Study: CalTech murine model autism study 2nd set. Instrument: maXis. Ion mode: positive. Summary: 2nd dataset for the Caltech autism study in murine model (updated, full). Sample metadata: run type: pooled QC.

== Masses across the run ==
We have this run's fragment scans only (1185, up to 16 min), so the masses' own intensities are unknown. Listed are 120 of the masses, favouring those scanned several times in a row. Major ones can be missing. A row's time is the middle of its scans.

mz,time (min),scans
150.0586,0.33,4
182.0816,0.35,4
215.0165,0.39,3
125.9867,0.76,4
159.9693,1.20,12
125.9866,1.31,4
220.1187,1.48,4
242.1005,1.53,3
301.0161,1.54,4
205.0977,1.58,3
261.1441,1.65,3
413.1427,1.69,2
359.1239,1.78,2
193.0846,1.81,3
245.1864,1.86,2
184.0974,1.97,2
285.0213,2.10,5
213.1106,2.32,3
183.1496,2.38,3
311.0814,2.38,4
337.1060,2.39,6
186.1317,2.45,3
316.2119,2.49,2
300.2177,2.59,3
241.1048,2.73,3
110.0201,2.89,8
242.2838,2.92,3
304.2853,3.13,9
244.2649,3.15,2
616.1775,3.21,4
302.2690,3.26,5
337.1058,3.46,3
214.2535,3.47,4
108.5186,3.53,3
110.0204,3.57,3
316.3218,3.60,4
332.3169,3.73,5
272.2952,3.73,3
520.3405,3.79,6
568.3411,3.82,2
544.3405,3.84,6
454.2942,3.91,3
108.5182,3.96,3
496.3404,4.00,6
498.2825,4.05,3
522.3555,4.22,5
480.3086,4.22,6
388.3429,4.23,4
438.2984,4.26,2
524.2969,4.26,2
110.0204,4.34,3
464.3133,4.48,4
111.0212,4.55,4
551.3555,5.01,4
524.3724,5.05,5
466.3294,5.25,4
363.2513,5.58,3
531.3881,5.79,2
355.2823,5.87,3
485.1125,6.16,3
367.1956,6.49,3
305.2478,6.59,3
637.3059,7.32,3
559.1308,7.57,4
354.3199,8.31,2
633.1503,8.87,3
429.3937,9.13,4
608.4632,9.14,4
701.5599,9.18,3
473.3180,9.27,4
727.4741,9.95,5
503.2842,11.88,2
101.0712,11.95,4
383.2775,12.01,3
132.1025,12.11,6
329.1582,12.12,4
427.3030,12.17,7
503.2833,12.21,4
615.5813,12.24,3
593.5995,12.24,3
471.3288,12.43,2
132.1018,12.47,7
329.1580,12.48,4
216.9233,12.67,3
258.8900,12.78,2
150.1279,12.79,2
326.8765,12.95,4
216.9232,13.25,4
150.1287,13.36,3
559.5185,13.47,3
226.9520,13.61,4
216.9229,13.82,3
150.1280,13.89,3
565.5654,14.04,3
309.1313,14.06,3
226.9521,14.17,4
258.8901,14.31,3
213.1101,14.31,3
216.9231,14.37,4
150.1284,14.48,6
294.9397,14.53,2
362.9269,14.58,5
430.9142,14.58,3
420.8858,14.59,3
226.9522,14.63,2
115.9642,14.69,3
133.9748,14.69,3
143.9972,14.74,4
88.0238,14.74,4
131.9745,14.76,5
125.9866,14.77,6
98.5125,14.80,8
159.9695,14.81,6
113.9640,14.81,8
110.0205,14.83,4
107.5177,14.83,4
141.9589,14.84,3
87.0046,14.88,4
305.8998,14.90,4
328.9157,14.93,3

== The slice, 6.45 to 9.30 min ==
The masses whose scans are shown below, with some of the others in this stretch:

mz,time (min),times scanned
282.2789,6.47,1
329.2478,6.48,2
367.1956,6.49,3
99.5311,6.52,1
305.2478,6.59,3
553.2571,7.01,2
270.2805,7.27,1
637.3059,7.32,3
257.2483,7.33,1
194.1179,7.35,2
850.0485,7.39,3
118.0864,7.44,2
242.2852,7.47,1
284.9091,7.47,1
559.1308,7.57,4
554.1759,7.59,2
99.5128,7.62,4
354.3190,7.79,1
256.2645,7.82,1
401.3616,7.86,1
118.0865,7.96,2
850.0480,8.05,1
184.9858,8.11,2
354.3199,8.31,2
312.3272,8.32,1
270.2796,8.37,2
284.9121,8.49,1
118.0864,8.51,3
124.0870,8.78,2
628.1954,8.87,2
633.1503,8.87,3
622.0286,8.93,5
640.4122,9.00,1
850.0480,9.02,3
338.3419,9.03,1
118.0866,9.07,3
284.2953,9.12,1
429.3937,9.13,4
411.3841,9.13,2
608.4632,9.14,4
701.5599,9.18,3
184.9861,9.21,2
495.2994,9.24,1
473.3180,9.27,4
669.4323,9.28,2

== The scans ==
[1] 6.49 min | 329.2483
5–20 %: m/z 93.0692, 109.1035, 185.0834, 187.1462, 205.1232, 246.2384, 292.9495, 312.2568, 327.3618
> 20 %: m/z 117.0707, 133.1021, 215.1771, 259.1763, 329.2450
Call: Not annotated.

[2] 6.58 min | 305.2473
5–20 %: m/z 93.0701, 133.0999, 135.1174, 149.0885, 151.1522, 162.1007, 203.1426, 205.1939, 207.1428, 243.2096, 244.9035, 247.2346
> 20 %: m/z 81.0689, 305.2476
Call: The ion is C20H33O2+.

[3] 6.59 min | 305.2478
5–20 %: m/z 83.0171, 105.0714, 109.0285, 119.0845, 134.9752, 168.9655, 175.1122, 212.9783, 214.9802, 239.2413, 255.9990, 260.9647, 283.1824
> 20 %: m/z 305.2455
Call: The ion is C20H33O2+.

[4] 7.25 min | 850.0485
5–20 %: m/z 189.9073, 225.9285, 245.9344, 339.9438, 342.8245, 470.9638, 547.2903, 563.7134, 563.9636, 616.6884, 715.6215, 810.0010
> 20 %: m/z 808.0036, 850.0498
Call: Neutral losses: C3H6 to 808.0036.

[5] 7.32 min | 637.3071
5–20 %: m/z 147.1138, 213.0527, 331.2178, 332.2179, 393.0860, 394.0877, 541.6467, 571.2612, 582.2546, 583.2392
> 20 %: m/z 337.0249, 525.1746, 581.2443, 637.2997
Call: Neutral losses: C4H8 to 581.2443. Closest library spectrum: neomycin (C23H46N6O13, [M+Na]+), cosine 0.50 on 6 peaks; too weak to name it.

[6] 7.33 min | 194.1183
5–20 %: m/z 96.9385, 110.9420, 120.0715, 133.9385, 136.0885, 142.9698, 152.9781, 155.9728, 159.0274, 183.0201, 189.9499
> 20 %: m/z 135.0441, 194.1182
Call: Tentative composition C11H16NO2+.

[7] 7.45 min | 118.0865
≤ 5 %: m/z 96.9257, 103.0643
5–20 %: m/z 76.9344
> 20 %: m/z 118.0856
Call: Tentative composition C5H12NO2+. This scan alone may not settle the call.

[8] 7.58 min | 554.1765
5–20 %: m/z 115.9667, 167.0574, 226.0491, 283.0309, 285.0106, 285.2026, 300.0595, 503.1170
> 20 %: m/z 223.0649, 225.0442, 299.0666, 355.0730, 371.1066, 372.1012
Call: Reads as siloxane background ion.

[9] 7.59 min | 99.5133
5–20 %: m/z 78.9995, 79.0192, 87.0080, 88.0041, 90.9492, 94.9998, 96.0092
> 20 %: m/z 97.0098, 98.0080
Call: No confident match or formula.

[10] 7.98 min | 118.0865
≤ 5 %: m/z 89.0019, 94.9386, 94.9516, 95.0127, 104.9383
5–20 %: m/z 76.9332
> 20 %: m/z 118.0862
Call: The ion is C5H12NO2+.

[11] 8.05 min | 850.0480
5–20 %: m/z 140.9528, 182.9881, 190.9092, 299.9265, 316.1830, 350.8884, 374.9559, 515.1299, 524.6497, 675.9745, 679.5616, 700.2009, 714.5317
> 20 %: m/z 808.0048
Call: Neutral losses: C3H6 to 808.0048.

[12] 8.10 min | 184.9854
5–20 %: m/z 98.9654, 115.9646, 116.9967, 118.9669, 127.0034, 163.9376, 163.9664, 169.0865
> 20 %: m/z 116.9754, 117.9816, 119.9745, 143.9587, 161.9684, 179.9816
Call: Reads as inorganic or metal-containing ion.

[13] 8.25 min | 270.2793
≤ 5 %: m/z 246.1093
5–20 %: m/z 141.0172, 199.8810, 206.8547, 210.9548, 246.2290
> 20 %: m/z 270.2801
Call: Tentative composition C17H36NO+. This scan alone may not settle the call.

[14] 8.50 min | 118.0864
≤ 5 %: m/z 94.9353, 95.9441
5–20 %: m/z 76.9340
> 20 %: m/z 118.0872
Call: The ion is C5H12NO2+.

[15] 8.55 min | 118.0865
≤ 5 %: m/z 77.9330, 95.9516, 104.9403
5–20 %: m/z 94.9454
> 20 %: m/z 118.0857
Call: The ion is C5H12NO2+.

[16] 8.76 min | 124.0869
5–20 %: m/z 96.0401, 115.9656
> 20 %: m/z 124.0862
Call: The ion is C6H10N3+. This scan alone may not settle the call.

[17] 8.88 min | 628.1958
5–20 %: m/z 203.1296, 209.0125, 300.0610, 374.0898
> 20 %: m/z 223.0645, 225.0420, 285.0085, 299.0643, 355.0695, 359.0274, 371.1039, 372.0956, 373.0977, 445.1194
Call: Reads as siloxane background ion. This scan alone may not settle the call.

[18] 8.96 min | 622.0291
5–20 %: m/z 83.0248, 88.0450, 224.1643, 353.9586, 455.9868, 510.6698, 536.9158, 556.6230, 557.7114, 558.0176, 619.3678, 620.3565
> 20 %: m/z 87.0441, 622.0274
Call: Unassigned.

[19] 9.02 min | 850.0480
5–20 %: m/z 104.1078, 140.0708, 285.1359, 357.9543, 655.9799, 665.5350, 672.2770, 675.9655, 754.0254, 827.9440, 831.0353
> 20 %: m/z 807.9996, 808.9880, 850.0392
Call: Neutral losses: C3H6 to 807.9996.

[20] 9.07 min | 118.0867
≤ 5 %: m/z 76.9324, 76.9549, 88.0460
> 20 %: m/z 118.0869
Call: The ion is C5H12NO2+.

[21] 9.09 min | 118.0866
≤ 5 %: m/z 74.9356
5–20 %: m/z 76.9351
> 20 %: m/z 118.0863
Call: Tentative composition C5H12NO2+.

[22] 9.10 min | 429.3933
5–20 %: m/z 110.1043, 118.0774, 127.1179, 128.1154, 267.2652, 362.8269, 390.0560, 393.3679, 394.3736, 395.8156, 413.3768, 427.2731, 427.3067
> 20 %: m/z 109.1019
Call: Tentative composition C26H53O4+.
Assigned peaks: 109.1019: C8H13+

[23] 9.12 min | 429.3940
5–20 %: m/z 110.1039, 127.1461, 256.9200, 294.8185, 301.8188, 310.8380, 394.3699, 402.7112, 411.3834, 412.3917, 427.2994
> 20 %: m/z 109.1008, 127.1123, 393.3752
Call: The ion is C26H53O4+. This scan alone may not settle the call.
Assigned peaks: 109.1008: C8H13+; 127.1123: C8H15O+; 393.3752: C26H49O2+; 411.3834: C26H51O3+

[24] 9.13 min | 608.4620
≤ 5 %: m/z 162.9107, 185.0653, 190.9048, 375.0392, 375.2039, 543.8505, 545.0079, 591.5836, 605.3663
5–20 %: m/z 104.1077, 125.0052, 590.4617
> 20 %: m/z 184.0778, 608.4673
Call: The ion is C32H67NO7P+. This scan alone may not settle the call.

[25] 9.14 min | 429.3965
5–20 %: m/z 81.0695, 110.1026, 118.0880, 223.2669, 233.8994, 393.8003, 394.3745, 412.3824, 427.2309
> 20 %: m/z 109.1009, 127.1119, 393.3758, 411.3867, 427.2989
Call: The ion is C26H53O4+. This scan alone may not settle the call.
Assigned peaks: 81.0695: C6H9+; 109.1009: C8H13+; 127.1119: C8H15O+; 393.3758: C26H49O2+; 411.3867: C26H51O3+

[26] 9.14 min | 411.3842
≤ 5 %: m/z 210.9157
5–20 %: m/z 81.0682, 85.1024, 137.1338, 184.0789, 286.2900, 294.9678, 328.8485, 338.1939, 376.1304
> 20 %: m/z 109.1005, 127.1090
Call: Tentative composition C26H51O3+. This scan alone may not settle the call.
Assigned peaks: 85.1024: C6H13+; 109.1005: C8H13+; 137.1338: C10H17+

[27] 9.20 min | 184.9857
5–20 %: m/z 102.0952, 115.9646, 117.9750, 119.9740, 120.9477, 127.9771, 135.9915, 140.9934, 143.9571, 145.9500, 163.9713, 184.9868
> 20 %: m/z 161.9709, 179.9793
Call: Reads as inorganic or metal-containing ion.

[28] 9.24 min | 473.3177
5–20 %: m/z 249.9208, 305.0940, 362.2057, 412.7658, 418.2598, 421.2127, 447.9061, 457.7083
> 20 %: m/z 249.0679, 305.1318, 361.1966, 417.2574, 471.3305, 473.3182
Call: Likely formula C29H45O3P ([M+H]+, ion C29H46O3P+). Class: Benzene and substituted derivatives. This scan alone may not settle the call.
Ranked candidates for C29H45O3P [M+H]+: CC(C)(C)c1ccc(OP(C)(=O)Oc2ccc(C(C)(C)C)cc2C(C)(C)C)c(C(C)(C)C)c1 0.22; bis(2,4-ditert-butylphenyl) methyl phosphite, COP(Oc1ccc(C(C)(C)C)cc1C(C)(C)C)Oc1ccc(C(C)(C)C)cc1C(C)(C)C 0.12; Cc1cc(C(C)(C)C)c(OP(O)Oc2ccc(C(C)(C)C)cc2C(C)(C)C)c(C(C)(C)C)c1 0.10; other 0.56
Assigned peaks: 249.0679: C13H14O3P+; 305.1318: C17H22O3P+; 417.2574: C25H38O3P+; 473.3182: C29H46O3P+ (precursor)

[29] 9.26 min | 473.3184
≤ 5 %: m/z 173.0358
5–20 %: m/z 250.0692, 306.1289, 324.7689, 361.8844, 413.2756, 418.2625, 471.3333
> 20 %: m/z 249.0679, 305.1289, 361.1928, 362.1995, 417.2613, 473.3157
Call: Likely formula C29H45O3P ([M+H]+, ion C29H46O3P+).
Ranked candidates for C29H45O3P [M+H]+: CC(C)(C)c1ccc(OP(C)(=O)Oc2ccc(C(C)(C)C)cc2C(C)(C)C)c(C(C)(C)C)c1 0.25; bis(2,4-ditert-butylphenyl) methyl phosphite, COP(Oc1ccc(C(C)(C)C)cc1C(C)(C)C)Oc1ccc(C(C)(C)C)cc1C(C)(C)C 0.14; Cc1cc(C(C)(C)C)c(OP(O)Oc2ccc(C(C)(C)C)cc2C(C)(C)C)c(C(C)(C)C)c1 0.11; other 0.50
Assigned peaks: 173.0358: C7H10O3P+; 249.0679: C13H14O3P+; 305.1289: C17H22O3P+; 361.1928: C21H30O3P+; 362.1995: C21H31O3P+•; 473.3157: C29H46O3P+ (precursor)

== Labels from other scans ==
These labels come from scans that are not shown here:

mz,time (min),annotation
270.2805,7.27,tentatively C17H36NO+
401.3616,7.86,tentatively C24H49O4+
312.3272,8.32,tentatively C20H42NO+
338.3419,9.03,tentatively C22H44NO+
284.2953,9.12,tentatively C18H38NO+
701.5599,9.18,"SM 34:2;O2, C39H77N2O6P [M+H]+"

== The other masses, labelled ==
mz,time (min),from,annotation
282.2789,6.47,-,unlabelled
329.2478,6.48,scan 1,unlabelled
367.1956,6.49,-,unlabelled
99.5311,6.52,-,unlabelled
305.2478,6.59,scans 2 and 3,probably C20H33O2+
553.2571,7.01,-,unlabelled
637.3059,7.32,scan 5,unlabelled
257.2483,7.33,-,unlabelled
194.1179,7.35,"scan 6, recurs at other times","tentatively C11H16NO2+ (perhaps background, or a peak's tail)"
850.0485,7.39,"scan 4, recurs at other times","unlabelled (perhaps background, or a peak's tail)"
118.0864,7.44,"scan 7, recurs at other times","tentatively C5H12NO2+ (perhaps background, or a peak's tail)"
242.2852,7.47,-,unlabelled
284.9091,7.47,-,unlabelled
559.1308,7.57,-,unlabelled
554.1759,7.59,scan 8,probably a siloxane background ion
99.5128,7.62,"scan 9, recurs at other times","unlabelled (perhaps background, or a peak's tail)"
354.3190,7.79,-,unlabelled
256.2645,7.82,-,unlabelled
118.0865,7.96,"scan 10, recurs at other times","probably C5H12NO2+ (perhaps background, or a peak's tail)"
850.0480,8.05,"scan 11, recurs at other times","unlabelled (perhaps background, or a peak's tail)"
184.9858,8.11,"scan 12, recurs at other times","probably an inorganic or metal-containing ion (perhaps background, or a peak's tail)"
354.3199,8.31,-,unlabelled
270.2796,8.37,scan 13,tentatively C17H36NO+
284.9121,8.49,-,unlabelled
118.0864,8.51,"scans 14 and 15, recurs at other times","probably C5H12NO2+ (perhaps background, or a peak's tail)"
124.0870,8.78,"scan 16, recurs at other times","probably C6H10N3+ (perhaps background, or a peak's tail)"
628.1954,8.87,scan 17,probably a siloxane background ion
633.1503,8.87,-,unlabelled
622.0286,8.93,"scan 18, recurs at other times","unlabelled (perhaps background, or a peak's tail)"
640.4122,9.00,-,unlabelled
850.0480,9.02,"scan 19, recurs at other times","unlabelled (perhaps background, or a peak's tail)"
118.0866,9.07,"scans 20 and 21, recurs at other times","probably C5H12NO2+ (perhaps background, or a peak's tail)"
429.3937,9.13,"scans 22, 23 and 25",tentatively C26H53O4+
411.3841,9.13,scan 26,tentatively C26H51O3+
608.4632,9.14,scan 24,probably C32H67NO7P+
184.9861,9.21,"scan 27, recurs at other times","probably an inorganic or metal-containing ion (perhaps background, or a peak's tail)"
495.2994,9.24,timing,probably [M+Na]+ of the molecule that gives 473.3180 (C29H45O3P)
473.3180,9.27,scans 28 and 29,probably C29H45O3P [M+H]+
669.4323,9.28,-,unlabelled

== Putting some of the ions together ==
- At 9.27 min, 2 masses probably come from one molecule, C29H45O3P: 473.3180 [M+H]+ and 495.2994 [M+Na]+.